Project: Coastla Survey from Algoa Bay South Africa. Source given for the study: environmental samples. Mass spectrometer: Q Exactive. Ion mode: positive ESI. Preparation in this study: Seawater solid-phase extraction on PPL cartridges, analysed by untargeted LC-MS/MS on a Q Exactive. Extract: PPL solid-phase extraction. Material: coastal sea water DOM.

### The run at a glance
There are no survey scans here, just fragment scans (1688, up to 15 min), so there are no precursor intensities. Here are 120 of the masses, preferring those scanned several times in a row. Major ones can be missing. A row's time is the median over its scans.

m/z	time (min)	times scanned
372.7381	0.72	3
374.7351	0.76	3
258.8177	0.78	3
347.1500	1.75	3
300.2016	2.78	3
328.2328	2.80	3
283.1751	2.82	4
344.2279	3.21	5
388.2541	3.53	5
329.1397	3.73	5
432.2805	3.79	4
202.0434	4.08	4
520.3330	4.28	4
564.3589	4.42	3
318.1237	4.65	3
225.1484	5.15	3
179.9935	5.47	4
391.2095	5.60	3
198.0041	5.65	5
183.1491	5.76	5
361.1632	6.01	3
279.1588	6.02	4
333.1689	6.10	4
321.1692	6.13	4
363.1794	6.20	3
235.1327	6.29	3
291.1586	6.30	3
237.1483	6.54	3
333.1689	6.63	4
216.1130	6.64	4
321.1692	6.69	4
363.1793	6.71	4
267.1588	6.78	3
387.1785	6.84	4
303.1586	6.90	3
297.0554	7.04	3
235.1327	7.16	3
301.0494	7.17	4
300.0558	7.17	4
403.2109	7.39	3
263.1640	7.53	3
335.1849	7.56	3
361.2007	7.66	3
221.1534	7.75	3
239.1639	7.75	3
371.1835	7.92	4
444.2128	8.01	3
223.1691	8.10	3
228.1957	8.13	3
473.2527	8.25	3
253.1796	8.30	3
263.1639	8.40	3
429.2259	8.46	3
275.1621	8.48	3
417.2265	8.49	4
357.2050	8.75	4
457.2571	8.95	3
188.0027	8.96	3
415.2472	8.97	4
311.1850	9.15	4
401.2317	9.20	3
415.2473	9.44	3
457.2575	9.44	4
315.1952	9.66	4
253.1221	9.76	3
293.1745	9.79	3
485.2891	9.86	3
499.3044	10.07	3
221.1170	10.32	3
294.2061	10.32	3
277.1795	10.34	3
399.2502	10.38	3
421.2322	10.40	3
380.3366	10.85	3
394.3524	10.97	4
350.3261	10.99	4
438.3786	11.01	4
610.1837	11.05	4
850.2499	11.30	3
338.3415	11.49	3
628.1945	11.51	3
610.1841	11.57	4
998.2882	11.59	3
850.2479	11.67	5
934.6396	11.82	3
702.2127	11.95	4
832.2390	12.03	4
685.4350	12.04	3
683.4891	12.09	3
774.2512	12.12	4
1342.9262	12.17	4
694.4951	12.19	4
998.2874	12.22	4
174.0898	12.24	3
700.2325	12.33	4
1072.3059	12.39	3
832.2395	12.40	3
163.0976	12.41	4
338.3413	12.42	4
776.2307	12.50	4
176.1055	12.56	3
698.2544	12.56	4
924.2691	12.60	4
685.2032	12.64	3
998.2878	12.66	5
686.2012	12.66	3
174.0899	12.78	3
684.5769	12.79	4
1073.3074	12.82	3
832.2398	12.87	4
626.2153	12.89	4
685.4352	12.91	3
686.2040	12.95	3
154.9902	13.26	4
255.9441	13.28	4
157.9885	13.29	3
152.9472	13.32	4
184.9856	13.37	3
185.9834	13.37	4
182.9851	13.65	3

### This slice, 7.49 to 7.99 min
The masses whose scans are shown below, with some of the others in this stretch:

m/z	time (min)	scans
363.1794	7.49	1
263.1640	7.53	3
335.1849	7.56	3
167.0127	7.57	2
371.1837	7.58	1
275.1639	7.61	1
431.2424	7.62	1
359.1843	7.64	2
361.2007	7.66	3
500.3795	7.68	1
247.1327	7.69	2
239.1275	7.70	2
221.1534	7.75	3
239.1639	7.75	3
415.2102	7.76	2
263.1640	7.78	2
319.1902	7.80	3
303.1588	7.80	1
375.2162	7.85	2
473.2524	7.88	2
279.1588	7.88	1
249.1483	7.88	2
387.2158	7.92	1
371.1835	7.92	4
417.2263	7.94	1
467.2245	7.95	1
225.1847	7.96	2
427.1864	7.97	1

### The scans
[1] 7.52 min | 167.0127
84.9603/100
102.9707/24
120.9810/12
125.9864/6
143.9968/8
Reads as inorganic or metal-containing ion. Estimated probability 0.80.

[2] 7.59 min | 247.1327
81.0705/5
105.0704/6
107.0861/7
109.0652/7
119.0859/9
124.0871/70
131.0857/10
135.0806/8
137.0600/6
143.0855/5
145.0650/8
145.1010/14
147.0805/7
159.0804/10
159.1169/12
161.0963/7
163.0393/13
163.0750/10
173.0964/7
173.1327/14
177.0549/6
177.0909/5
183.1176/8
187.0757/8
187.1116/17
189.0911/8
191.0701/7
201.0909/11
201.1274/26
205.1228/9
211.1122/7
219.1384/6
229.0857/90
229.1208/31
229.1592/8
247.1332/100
The ion is C15H19O3+.

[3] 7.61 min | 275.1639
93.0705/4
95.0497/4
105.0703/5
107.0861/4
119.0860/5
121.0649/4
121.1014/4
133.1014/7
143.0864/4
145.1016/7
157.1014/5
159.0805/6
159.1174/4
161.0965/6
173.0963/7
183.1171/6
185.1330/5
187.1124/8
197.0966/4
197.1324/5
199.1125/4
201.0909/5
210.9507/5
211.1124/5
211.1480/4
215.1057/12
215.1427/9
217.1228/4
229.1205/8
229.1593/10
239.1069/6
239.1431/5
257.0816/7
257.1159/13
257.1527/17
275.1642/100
The ion is C17H23O3+. Estimated probability 0.99.
Peaks:
- m/z 275.1642 C17H23O3+ precursor
- m/z 239.1431 C17H19O+ (2 H2O lost)
- m/z 229.1593 C16H21O+ (CH2O2 lost)
- m/z 217.1228 C14H17O2+ (C3H6O lost)
- m/z 215.1427 C15H19O+ (C2H4O2 lost)
- m/z 211.1480 C16H19+ (CH2O2 + H2O lost)
- m/z 211.1124 C15H15O+
- m/z 201.0909 C13H13O2+ (C4H10O lost)
- m/z 199.1125 C14H15O+ (C3H8O2 lost)
- m/z 197.1324 C15H17+ (C2H6O3 lost)
- m/z 197.0966 C14H13O+
- m/z 187.1124 C13H15O+ (C4H8O2 lost)
- m/z 185.1330 C14H17+ (C3H6O3 lost)
- m/z 183.1171 C14H15+ (C3H8O3 lost)
- m/z 173.0963 C12H13O+ (C5H10O2 lost)
- m/z 161.0965 C11H13O+ (C6H10O2 lost)
- m/z 159.1174 C12H15+ (C5H8O3 lost)
- m/z 159.0805 C11H11O+ (C6H12O2 lost)
- m/z 157.1014 C12H13+ (C5H10O3 lost)
- m/z 143.0864 C11H11+ (C6H12O3 lost)
- m/z 121.1014 C9H13+ (C8H10O3 lost)
- m/z 121.0649 C8H9O+ (C9H14O2 lost)
- m/z 119.0860 C9H11+ (C8H12O3 lost)
- m/z 107.0861 C8H11+ (C9H12O3 lost)
- m/z 105.0703 C8H9+ (C9H14O3 lost)
- m/z 95.0497 C6H7O+ (C11H16O2 lost)
- m/z 93.0705 C7H9+ (C10H14O3 lost)

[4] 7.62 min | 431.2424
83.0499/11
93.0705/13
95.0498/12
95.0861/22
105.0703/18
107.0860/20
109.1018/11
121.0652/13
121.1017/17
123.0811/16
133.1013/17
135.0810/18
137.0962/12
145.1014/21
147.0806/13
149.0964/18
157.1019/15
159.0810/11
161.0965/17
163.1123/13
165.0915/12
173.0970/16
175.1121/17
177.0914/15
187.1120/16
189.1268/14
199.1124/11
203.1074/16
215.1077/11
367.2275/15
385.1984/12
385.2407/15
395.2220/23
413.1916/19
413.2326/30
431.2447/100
Likely formula C25H34O6 ([M+H]+, ion C25H35O6+). Estimated probability 0.72.
Peaks:
- m/z 431.2447 C25H35O6+ precursor
- m/z 413.2326 C25H33O5+ (H2O lost)
- m/z 395.2220 C25H31O4+ (2 H2O lost)
- m/z 367.2275 C24H31O3+ (CH2O2 + H2O lost)
- m/z 215.1077 C14H15O2+
- m/z 203.1074 C13H15O2+
- m/z 199.1124 C14H15O+
- m/z 187.1120 C13H15O+
- m/z 177.0914 C11H13O2+
- m/z 175.1121 C12H15O+
- m/z 173.0970 C12H13O+
- m/z 165.0915 C10H13O2+
- m/z 163.1123 C11H15O+
- m/z 161.0965 C11H13O+
- m/z 159.0810 C11H11O+
- m/z 157.1019 C12H13+
- m/z 149.0964 C10H13O+
- m/z 147.0806 C10H11O+
- m/z 137.0962 C9H13O+
- m/z 123.0811 C8H11O+
- m/z 121.1017 C9H13+
- m/z 121.0652 C8H9O+
- m/z 109.1018 C8H13+
- m/z 107.0860 C8H11+
- m/z 105.0703 C8H9+
- m/z 95.0861 C7H11+
- m/z 95.0498 C6H7O+
- m/z 93.0705 C7H9+
- m/z 83.0499 C5H7O+

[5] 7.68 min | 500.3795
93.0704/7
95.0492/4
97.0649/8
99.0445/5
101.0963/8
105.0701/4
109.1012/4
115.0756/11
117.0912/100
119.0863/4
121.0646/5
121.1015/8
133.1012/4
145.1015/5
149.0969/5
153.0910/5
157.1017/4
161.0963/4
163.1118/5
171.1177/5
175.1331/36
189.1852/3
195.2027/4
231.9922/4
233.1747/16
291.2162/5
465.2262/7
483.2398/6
[M+NH4]+ of C24H50O9, probably PPG (8), CC(O)COC(C)COC(C)COC(C)COC(C)COC(C)COC(C)COC(C)CO. Estimated probability 0.72. Class: Organooxygen compounds.
Candidates for C24H50O9 [M+NH4]+, with the chance of each:
- PPG (8), CC(O)COC(C)COC(C)COC(C)COC(C)COC(C)COC(C)COC(C)CO 0.72
- OCCCOCCCOCCCOCCCOCCCOCCCOCCCOCCCO 0.05
- CC(O)COC(C)COC(C)COC(C)COCC(C)OCC(C)OCC(C)OCC(C)O 0.04
- something else 0.19
Peaks:
- m/z 233.1747 C12H25O4+
- m/z 175.1331 C9H19O3+
- m/z 171.1177 C13H15+
- m/z 163.1118 C11H15O+
- m/z 161.0963 C11H13O+
- m/z 153.0910 C9H13O2+
- m/z 149.0969 C10H13O+
- m/z 121.1015 C9H13+
- m/z 121.0646 C8H9O+
- m/z 119.0863 C9H11+
- m/z 117.0912 C6H13O2+
- m/z 115.0756 C6H11O2+
- m/z 109.1012 C8H13+
- m/z 105.0701 C8H9+
- m/z 101.0963 C6H13O+
- m/z 99.0445 C5H7O2+
- m/z 97.0649 C6H9O+
- m/z 93.0704 C7H9+

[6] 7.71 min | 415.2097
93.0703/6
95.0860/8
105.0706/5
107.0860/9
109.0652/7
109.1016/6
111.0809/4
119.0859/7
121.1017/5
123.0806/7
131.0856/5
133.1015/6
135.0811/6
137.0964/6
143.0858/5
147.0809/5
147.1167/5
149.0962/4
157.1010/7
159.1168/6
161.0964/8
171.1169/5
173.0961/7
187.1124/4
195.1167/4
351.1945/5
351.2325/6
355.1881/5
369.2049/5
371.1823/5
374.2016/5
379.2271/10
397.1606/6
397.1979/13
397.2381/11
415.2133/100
Best ion formula, uncertain: C24H31O6+. A better scan would help confirm this. Estimated probability 0.78.
Peaks:
- m/z 415.2133 C24H31O6+ precursor
- m/z 195.1167 C15H15+
- m/z 187.1124 C13H15O+
- m/z 173.0961 C12H13O+
- m/z 171.1169 C13H15+
- m/z 161.0964 C11H13O+
- m/z 159.1168 C12H15+
- m/z 157.1010 C12H13+
- m/z 149.0962 C10H13O+
- m/z 147.1167 C11H15+
- m/z 147.0809 C10H11O+
- m/z 143.0858 C11H11+
- m/z 137.0964 C9H13O+
- m/z 131.0856 C10H11+
- m/z 123.0806 C8H11O+
- m/z 121.1017 C9H13+
- m/z 119.0859 C9H11+
- m/z 111.0809 C7H11O+
- m/z 109.1016 C8H13+
- m/z 109.0652 C7H9O+
- m/z 107.0860 C8H11+
- m/z 105.0706 C8H9+
- m/z 95.0860 C7H11+
- m/z 93.0703 C7H9+

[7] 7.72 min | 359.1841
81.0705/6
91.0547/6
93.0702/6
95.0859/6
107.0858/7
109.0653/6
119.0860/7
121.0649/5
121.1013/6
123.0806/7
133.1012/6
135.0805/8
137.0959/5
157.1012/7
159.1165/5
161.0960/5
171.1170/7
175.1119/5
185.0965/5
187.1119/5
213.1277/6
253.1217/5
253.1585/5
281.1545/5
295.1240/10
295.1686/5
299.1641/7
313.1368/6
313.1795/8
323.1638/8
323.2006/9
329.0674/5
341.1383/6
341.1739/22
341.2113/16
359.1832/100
Precursor loses H2O to 341.1739, 2 H2O to 323.1638, CH2O2 to 313.1795, C2H4O2 to 299.1641. Small ions: 171.1170 C13H15+, 157.1012 C12H13+, 123.0806 C8H11O+, 121.1013 C9H13+, 121.0649 C8H9O+, 119.0860 C9H11+, 109.0653 C7H9O+, 107.0858 C8H11+, 95.0859 C7H11+, 93.0702 C7H9+, 91.0547 C7H7+, 81.0705 C6H9+. Possible markers: 91.0547 (benzyl or tropylium).

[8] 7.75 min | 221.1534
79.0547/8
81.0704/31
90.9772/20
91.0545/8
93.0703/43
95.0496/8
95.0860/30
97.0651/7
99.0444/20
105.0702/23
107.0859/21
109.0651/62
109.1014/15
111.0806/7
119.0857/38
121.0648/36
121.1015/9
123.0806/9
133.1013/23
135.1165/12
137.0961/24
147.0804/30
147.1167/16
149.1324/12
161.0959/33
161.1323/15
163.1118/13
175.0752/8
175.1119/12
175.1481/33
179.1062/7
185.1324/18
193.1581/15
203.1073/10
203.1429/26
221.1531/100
The ion is C14H21O2+. Estimated probability 1.00.
Peaks:
- m/z 221.1531 C14H21O2+ precursor
- m/z 203.1429 C14H19O+ (H2O lost)
- m/z 185.1324 C14H17+ (2 H2O lost)
- m/z 179.1062 C11H15O2+ (C3H6 lost)
- m/z 175.1481 C13H19+ (CH2O2 lost)
- m/z 175.1119 C12H15O+ (C2H6O lost)
- m/z 163.1118 C11H15O+ (C3H6O lost)
- m/z 161.1323 C12H17+ (C2H4O2 lost)
- m/z 161.0959 C11H13O+ (C3H8O lost)
- m/z 149.1324 C11H17+ (C3H4O2 lost)
- m/z 147.1167 C11H15+ (C3H6O2 lost)
- m/z 147.0804 C10H11O+ (C4H10O lost)
- m/z 137.0961 C9H13O+ (C5H8O lost)
- m/z 135.1165 C10H15+ (C4H6O2 lost)
- m/z 123.0806 C8H11O+ (C6H10O lost)
- m/z 121.1015 C9H13+ (C5H8O2 lost)
- m/z 121.0648 C8H9O+ (C6H12O lost)
- m/z 119.0857 C9H11+ (C5H10O2 lost)
- m/z 111.0806 C7H11O+ (C7H10O lost)
- m/z 109.1014 C8H13+ (C6H8O2 lost)
- m/z 109.0651 C7H9O+ (C7H12O lost)
- m/z 107.0859 C8H11+ (C6H10O2 lost)
- m/z 105.0702 C8H9+ (C6H12O2 lost)
- m/z 99.0444 C5H7O2+ (C9H14 lost)
- m/z 97.0651 C6H9O+ (C8H12O lost)
- m/z 95.0860 C7H11+ (C7H10O2 lost)
- m/z 95.0496 C6H7O+ (C8H14O lost)
- m/z 93.0703 C7H9+ (C7H12O2 lost)
- m/z 91.0545 C7H7+ (C7H14O2 lost)
- m/z 81.0704 C6H9+ (C8H12O2 lost)
- m/z 79.0547 C6H7+ (C8H14O2 lost)

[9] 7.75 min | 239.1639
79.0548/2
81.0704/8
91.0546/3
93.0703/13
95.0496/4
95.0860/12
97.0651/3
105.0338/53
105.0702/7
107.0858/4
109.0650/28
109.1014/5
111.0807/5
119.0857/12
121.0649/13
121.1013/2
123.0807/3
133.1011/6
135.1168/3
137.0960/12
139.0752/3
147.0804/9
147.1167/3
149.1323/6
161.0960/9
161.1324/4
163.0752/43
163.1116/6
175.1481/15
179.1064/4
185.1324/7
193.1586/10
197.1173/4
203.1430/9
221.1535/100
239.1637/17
Likely formula C14H22O3 ([M+H]+, ion C14H23O3+). A better scan would help confirm this. Estimated probability 0.87.
Peaks:
- m/z 239.1637 C14H23O3+ precursor
- m/z 221.1535 C14H21O2+ (H2O lost)
- m/z 203.1430 C14H19O+ (2 H2O lost)
- m/z 193.1586 C13H21O+ (CH2O2 lost)
- m/z 185.1324 C14H17+ (3 H2O lost)
- m/z 179.1064 C11H15O2+ (C3H8O lost)
- m/z 175.1481 C13H19+ (CH2O2 + H2O lost)
- m/z 163.1116 C11H15O+ (C3H8O2 lost)
- m/z 161.0960 C11H13O+
- m/z 149.1323 C11H17+ (C3H6O3 lost)
- m/z 137.0960 C9H13O+ (C5H10O2 lost)
- m/z 121.0649 C8H9O+ (C6H14O2 lost)
- m/z 119.0857 C9H11+ (C5H12O3 lost)
- m/z 111.0807 C7H11O+ (C7H12O2 lost)
- m/z 109.1014 C8H13+ (C6H10O3 lost)
- m/z 109.0650 C7H9O+ (C7H14O2 lost)
- m/z 107.0858 C8H11+ (C6H12O3 lost)
- m/z 105.0702 C8H9+ (C6H14O3 lost)
- m/z 105.0338 C7H5O+
- m/z 95.0860 C7H11+ (C7H12O3 lost)
- m/z 93.0703 C7H9+ (C7H14O3 lost)
- m/z 81.0704 C6H9+ (C8H14O3 lost)

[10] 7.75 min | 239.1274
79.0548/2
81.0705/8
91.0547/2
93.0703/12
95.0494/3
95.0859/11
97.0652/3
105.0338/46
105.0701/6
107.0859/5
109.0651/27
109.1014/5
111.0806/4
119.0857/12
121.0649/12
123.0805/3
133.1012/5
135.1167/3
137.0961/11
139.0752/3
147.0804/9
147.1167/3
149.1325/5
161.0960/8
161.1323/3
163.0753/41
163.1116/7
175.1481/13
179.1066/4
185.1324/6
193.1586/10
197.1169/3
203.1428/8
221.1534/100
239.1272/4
Likely formula C13H18O4 ([M+H]+, ion C13H19O4+). Estimated probability 0.93.
Peaks:
- m/z 239.1272 C13H19O4+ precursor
- m/z 179.1066 C11H15O2+ (C2H4O2 lost)
- m/z 163.1116 C11H15O+ (C2H4O3 lost)
- m/z 163.0753 C10H11O2+ (C3H8O2 lost)
- m/z 161.0960 C11H13O+ (C2H6O3 lost)
- m/z 149.1325 C11H17+ (C2H2O4 lost)
- m/z 147.0804 C10H11O+ (C3H8O3 lost)
- m/z 137.0961 C9H13O+ (C4H6O3 lost)
- m/z 121.0649 C8H9O+ (C5H10O3 lost)
- m/z 119.0857 C9H11+ (C4H8O4 lost)
- m/z 111.0806 C7H11O+ (C6H8O3 lost)
- m/z 109.1014 C8H13+ (C5H6O4 lost)
- m/z 109.0651 C7H9O+ (C6H10O3 lost)
- m/z 107.0859 C8H11+ (C5H8O4 lost)
- m/z 105.0701 C8H9+ (C5H10O4 lost)
- m/z 105.0338 C7H5O+ (C6H14O3 lost)
- m/z 95.0859 C7H11+ (C6H8O4 lost)
- m/z 93.0703 C7H9+ (C6H10O4 lost)
- m/z 81.0705 C6H9+ (C7H10O4 lost)

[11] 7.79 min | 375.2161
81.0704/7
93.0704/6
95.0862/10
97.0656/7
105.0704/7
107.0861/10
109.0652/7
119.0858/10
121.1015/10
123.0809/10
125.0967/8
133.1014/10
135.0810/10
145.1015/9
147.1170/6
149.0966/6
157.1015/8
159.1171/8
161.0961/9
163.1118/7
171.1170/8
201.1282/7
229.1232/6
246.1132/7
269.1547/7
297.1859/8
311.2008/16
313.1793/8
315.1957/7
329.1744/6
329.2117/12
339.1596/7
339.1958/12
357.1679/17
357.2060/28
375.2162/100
The ion is C22H31O5+. Estimated probability 1.00.
Peaks:
- m/z 375.2162 C22H31O5+ precursor
- m/z 357.2060 C22H29O4+ (H2O lost)
- m/z 339.1958 C22H27O3+ (2 H2O lost)
- m/z 329.2117 C21H29O3+ (CH2O2 lost)
- m/z 315.1957 C20H27O3+ (C2H4O2 lost)
- m/z 311.2008 C21H27O2+ (CH2O2 + H2O lost)
- m/z 297.1859 C20H25O2+ (C2H6O3 lost)
- m/z 269.1547 C18H21O2+ (C4H10O3 lost)
- m/z 229.1232 C15H17O2+ (C7H14O3 lost)
- m/z 201.1282 C14H17O+ (C8H14O4 lost)
- m/z 171.1170 C13H15+
- m/z 163.1118 C11H15O+
- m/z 161.0961 C11H13O+
- m/z 159.1171 C12H15+
- m/z 157.1015 C12H13+
- m/z 149.0966 C10H13O+
- m/z 147.1170 C11H15+
- m/z 125.0967 C8H13O+
- m/z 123.0809 C8H11O+
- m/z 121.1015 C9H13+
- m/z 119.0858 C9H11+
- m/z 109.0652 C7H9O+
- m/z 107.0861 C8H11+
- m/z 105.0704 C8H9+
- m/z 97.0656 C6H9O+
- m/z 95.0862 C7H11+
- m/z 93.0704 C7H9+
- m/z 81.0704 C6H9+

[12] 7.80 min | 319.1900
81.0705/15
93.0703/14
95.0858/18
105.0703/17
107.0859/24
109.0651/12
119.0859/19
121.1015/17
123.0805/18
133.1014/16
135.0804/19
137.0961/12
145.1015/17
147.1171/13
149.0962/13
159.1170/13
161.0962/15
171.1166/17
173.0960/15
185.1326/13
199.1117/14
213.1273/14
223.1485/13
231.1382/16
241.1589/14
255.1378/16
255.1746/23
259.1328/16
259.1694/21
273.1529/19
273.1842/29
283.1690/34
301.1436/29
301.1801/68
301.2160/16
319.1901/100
The ion is C19H27O4+. Estimated probability 1.00.
Peaks:
- m/z 319.1901 C19H27O4+ precursor
- m/z 301.1801 C19H25O3+ (H2O lost)
- m/z 283.1690 C19H23O2+ (2 H2O lost)
- m/z 259.1694 C17H23O2+ (C2H4O2 lost)
- m/z 259.1328 C16H19O3+ (C3H8O lost)
- m/z 255.1746 C18H23O+ (CH2O2 + H2O lost)
- m/z 255.1378 C17H19O2+
- m/z 241.1589 C17H21O+ (C2H6O3 lost)
- m/z 231.1382 C15H19O2+ (C4H8O2 lost)
- m/z 223.1485 C17H19+
- m/z 213.1273 C15H17O+ (C4H10O3 lost)
- m/z 199.1117 C14H15O+ (C5H12O3 lost)
- m/z 185.1326 C14H17+ (C5H10O4 lost)
- m/z 173.0960 C12H13O+ (C7H14O3 lost)
- m/z 171.1166 C13H15+ (C6H12O4 lost)
- m/z 161.0962 C11H13O+ (C8H14O3 lost)
- m/z 159.1170 C12H15+ (C7H12O4 lost)
- m/z 149.0962 C10H13O+ (C9H14O3 lost)
- m/z 147.1171 C11H15+ (C8H12O4 lost)
- m/z 137.0961 C9H13O+ (C10H14O3 lost)
- m/z 123.0805 C8H11O+ (C11H16O3 lost)
- m/z 121.1015 C9H13+ (C10H14O4 lost)
- m/z 119.0859 C9H11+
- m/z 109.0651 C7H9O+
- m/z 107.0859 C8H11+
- m/z 105.0703 C8H9+
- m/z 95.0858 C7H11+
- m/z 93.0703 C7H9+
- m/z 81.0705 C6H9+

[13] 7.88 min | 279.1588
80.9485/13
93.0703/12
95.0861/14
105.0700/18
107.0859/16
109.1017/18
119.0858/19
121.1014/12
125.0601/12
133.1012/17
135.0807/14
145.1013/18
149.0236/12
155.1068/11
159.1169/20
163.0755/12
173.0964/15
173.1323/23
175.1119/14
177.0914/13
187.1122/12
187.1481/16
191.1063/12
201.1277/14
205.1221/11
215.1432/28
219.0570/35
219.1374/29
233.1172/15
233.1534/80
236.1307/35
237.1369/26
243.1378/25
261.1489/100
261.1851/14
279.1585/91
Likely formula C16H22O4 ([M+H]+, ion C16H23O4+). Estimated probability 0.87.
Peaks:
- m/z 279.1585 C16H23O4+ precursor
- m/z 261.1489 C16H21O3+ (H2O lost)
- m/z 243.1378 C16H19O2+ (2 H2O lost)
- m/z 233.1534 C15H21O2+ (CH2O2 lost)
- m/z 233.1172 C14H17O3+ (C2H6O lost)
- m/z 215.1432 C15H19O+ (CH2O2 + H2O lost)
- m/z 205.1221 C13H17O2+ (C3H6O2 lost)
- m/z 201.1277 C14H17O+ (C2H6O3 lost)
- m/z 191.1063 C12H15O2+ (C4H8O2 lost)
- m/z 187.1481 C14H19+ (C2H4O4 lost)
- m/z 187.1122 C13H15O+ (C3H8O3 lost)
- m/z 177.0914 C11H13O2+ (C5H10O2 lost)
- m/z 175.1119 C12H15O+ (C4H8O3 lost)
- m/z 173.1323 C13H17+ (C3H6O4 lost)
- m/z 173.0964 C12H13O+ (C4H10O3 lost)
- m/z 163.0755 C10H11O2+ (C6H12O2 lost)
- m/z 159.1169 C12H15+ (C4H8O4 lost)
- m/z 155.1068 C9H15O2+ (C7H8O2 lost)
- m/z 149.0236 C8H5O3+ (C8H18O lost)
- m/z 125.0601 C7H9O2+ (C9H14O2 lost)
- m/z 121.1014 C9H13+ (C7H10O4 lost)
- m/z 119.0858 C9H11+ (C7H12O4 lost)
- m/z 109.1017 C8H13+ (C8H10O4 lost)
- m/z 107.0859 C8H11+ (C8H12O4 lost)
- m/z 105.0700 C8H9+ (C8H14O4 lost)
- m/z 95.0861 C7H11+ (C9H12O4 lost)
- m/z 93.0703 C7H9+ (C9H14O4 lost)

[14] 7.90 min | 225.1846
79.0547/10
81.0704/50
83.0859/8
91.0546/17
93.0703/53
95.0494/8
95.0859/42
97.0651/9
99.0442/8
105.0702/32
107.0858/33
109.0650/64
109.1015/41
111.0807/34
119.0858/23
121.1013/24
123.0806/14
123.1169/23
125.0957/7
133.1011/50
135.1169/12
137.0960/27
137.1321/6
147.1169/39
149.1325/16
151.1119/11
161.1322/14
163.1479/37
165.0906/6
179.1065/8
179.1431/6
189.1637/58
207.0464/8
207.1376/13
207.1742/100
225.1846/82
The ion is C14H25O2+. Estimated probability 1.00.
Peaks:
- m/z 225.1846 C14H25O2+ precursor
- m/z 207.1742 C14H23O+ (H2O lost)
- m/z 189.1637 C14H21+ (2 H2O lost)
- m/z 179.1431 C12H19O+ (C2H6O lost)
- m/z 163.1479 C12H19+ (C2H6O2 lost)
- m/z 161.1322 C12H17+
- m/z 151.1119 C10H15O+ (C4H10O lost)
- m/z 149.1325 C11H17+ (C3H8O2 lost)
- m/z 147.1169 C11H15+
- m/z 137.1321 C10H17+ (C4H8O2 lost)
- m/z 137.0960 C9H13O+ (C5H12O lost)
- m/z 135.1169 C10H15+ (C4H10O2 lost)
- m/z 125.0957 C8H13O+ (C6H12O lost)
- m/z 123.1169 C9H15+ (C5H10O2 lost)
- m/z 123.0806 C8H11O+ (C6H14O lost)
- m/z 121.1013 C9H13+ (C5H12O2 lost)
- m/z 119.0858 C9H11+
- m/z 111.0807 C7H11O+ (C7H14O lost)
- m/z 109.1015 C8H13+ (C6H12O2 lost)
- m/z 109.0650 C7H9O+ (C7H16O lost)
- m/z 107.0858 C8H11+ (C6H14O2 lost)
- m/z 105.0702 C8H9+
- m/z 99.0442 C5H7O2+ (C9H18 lost)
- m/z 97.0651 C6H9O+ (C8H16O lost)
- m/z 95.0859 C7H11+ (C7H14O2 lost)
- m/z 95.0494 C6H7O+ (C8H18O lost)
- m/z 93.0703 C7H9+ (C7H16O2 lost)
- m/z 91.0546 C7H7+
- m/z 83.0859 C6H11+ (C8H14O2 lost)
- m/z 81.0704 C6H9+ (C8H16O2 lost)
- m/z 79.0547 C6H7+ (C8H18O2 lost)

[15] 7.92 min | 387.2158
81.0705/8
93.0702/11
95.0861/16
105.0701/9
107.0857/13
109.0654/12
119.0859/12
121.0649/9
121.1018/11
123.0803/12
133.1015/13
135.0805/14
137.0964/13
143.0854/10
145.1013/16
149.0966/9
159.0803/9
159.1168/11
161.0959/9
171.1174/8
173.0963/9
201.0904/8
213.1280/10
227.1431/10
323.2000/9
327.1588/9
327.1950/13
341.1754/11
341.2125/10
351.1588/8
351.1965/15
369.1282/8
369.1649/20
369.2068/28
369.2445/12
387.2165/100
The ion is C23H31O5+. Estimated probability 0.99.
Peaks:
- m/z 387.2165 C23H31O5+ precursor
- m/z 369.2068 C23H29O4+ (H2O lost)
- m/z 351.1965 C23H27O3+ (2 H2O lost)
- m/z 341.2125 C22H29O3+ (CH2O2 lost)
- m/z 341.1754 C21H25O4+ (C2H6O lost)
- m/z 327.1588 C20H23O4+ (C3H8O lost)
- m/z 227.1431 C16H19O+ (C7H12O4 lost)
- m/z 213.1280 C15H17O+ (C8H14O4 lost)
- m/z 173.0963 C12H13O+
- m/z 171.1174 C13H15+
- m/z 161.0959 C11H13O+
- m/z 159.1168 C12H15+
- m/z 159.0803 C11H11O+
- m/z 149.0966 C10H13O+
- m/z 143.0854 C11H11+
- m/z 137.0964 C9H13O+
- m/z 123.0803 C8H11O+
- m/z 121.1018 C9H13+
- m/z 121.0649 C8H9O+
- m/z 119.0859 C9H11+
- m/z 109.0654 C7H9O+
- m/z 107.0857 C8H11+
- m/z 105.0701 C8H9+
- m/z 95.0861 C7H11+
- m/z 93.0702 C7H9+
- m/z 81.0705 C6H9+

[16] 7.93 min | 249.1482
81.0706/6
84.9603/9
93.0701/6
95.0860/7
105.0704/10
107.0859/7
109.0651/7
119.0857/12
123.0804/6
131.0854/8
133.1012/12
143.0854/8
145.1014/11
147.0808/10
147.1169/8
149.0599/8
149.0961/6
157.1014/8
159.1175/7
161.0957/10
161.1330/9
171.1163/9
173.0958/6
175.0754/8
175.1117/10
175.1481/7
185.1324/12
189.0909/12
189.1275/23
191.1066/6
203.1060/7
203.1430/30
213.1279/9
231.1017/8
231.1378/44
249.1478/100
The ion is C15H21O3+. Estimated probability 1.00.
Peaks:
- m/z 249.1478 C15H21O3+ precursor
- m/z 231.1378 C15H19O2+ (H2O lost)
- m/z 213.1279 C15H17O+ (2 H2O lost)
- m/z 203.1430 C14H19O+ (CH2O2 lost)
- m/z 191.1066 C12H15O2+ (C3H6O lost)
- m/z 189.1275 C13H17O+ (C2H4O2 lost)
- m/z 189.0909 C12H13O2+ (C3H8O lost)
- m/z 185.1324 C14H17+ (CH2O2 + H2O lost)
- m/z 175.1481 C13H19+ (C2H2O3 lost)
- m/z 175.1117 C12H15O+ (C3H6O2 lost)
- m/z 175.0754 C11H11O2+ (C4H10O lost)
- m/z 173.0958 C12H13O+ (C3H8O2 lost)
- m/z 171.1163 C13H15+ (C2H6O3 lost)
- m/z 161.1330 C12H17+ (C3H4O3 lost)
- m/z 161.0957 C11H13O+ (C4H8O2 lost)
- m/z 159.1175 C12H15+ (C3H6O3 lost)
- m/z 157.1014 C12H13+ (C3H8O3 lost)
- m/z 149.0961 C10H13O+ (C5H8O2 lost)
- m/z 149.0599 C9H9O2+ (C6H12O lost)
- m/z 147.1169 C11H15+ (C4H6O3 lost)
- m/z 147.0808 C10H11O+ (C5H10O2 lost)
- m/z 143.0854 C11H11+ (C4H10O3 lost)
- m/z 131.0854 C10H11+ (C5H10O3 lost)
- m/z 123.0804 C8H11O+ (C7H10O2 lost)
- m/z 119.0857 C9H11+ (C6H10O3 lost)
- m/z 109.0651 C7H9O+ (C8H12O2 lost)
- m/z 107.0859 C8H11+ (C7H10O3 lost)
- m/z 105.0704 C8H9+ (C7H12O3 lost)
- m/z 95.0860 C7H11+ (C8H10O3 lost)
- m/z 93.0701 C7H9+ (C8H12O3 lost)
- m/z 81.0706 C6H9+ (C9H12O3 lost)

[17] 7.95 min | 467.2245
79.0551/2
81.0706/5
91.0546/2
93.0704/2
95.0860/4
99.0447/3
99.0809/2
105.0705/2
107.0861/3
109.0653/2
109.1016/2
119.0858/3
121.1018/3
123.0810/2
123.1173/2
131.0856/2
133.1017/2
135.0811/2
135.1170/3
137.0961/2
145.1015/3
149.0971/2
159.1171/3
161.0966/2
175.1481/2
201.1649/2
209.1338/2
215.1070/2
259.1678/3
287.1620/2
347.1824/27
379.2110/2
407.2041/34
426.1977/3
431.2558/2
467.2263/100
Likely formula C22H36O9 ([M+Na]+, ion C22H36NaO9+). Estimated probability 0.87.
Peaks:
- m/z 467.2263 C22H36NaO9+ precursor
- m/z 407.2041 C20H32NaO7+ (C2H4O2 lost)
- m/z 379.2110 C19H32NaO6+ (C3H4O3 lost)
- m/z 287.1620 C16H24NaO3+ (C6H12O6 lost)
- m/z 259.1678 C15H24NaO2+
- m/z 215.1070 C14H15O2+
- m/z 209.1338 C16H17+
- m/z 201.1649 C15H21+
- m/z 175.1481 C13H19+
- m/z 161.0966 C11H13O+
- m/z 159.1171 C12H15+
- m/z 149.0971 C10H13O+
- m/z 137.0961 C9H13O+
- m/z 135.1170 C10H15+
- m/z 131.0856 C10H11+
- m/z 123.1173 C9H15+
- m/z 123.0810 C8H11O+
- m/z 121.1018 C9H13+
- m/z 119.0858 C9H11+
- m/z 109.1016 C8H13+
- m/z 109.0653 C7H9O+
- m/z 107.0861 C8H11+
- m/z 105.0705 C8H9+
- m/z 99.0809 C6H11O+
- m/z 99.0447 C5H7O2+
- m/z 95.0860 C7H11+
- m/z 93.0704 C7H9+
- m/z 91.0546 C7H7+
- m/z 81.0706 C6H9+
- m/z 79.0551 C6H7+

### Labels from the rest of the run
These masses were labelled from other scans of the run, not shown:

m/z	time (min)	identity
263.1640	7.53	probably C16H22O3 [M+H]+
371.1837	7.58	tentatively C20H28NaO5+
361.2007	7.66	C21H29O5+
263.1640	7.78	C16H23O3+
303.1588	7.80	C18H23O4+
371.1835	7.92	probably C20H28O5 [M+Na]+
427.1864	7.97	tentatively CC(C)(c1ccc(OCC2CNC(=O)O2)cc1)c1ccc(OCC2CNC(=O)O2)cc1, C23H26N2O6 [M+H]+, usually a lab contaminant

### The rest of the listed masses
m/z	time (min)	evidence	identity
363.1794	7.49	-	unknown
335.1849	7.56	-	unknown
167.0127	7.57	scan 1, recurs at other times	probably an inorganic or metal-containing ion (perhaps background, or a peak's tail)
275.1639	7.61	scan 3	C17H23O3+
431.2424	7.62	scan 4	probably C25H34O6 [M+H]+
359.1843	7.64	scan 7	unknown
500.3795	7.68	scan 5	likely PPG (8), C24H50O9 [M+NH4]+, usually a lab contaminant
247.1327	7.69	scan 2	probably C15H19O3+
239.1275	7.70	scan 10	probably C13H18O4 [M+H]+
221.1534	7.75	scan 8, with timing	probably [M+H-H2O]+ of the molecule that gives 239.1639 (C14H22O3)
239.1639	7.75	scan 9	probably C14H22O3 [M+H]+
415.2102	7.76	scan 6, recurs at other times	tentatively C24H31O6+ (perhaps background, or a peak's tail)
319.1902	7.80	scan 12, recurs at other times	C19H27O4+ (perhaps background, or a peak's tail)
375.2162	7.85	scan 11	C22H31O5+
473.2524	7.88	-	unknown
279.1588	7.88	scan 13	probably C16H22O4 [M+H]+
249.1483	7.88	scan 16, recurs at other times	C15H21O3+ (perhaps background, or a peak's tail)
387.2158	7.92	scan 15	C23H31O5+
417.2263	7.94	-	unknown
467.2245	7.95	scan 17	probably C22H36O9 [M+Na]+
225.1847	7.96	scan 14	C14H25O2+

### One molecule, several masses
- At 7.75 min, 2 masses probably come from one molecule, C14H22O3: 239.1639 [M+H]+ and 221.1534 [M+H-H2O]+.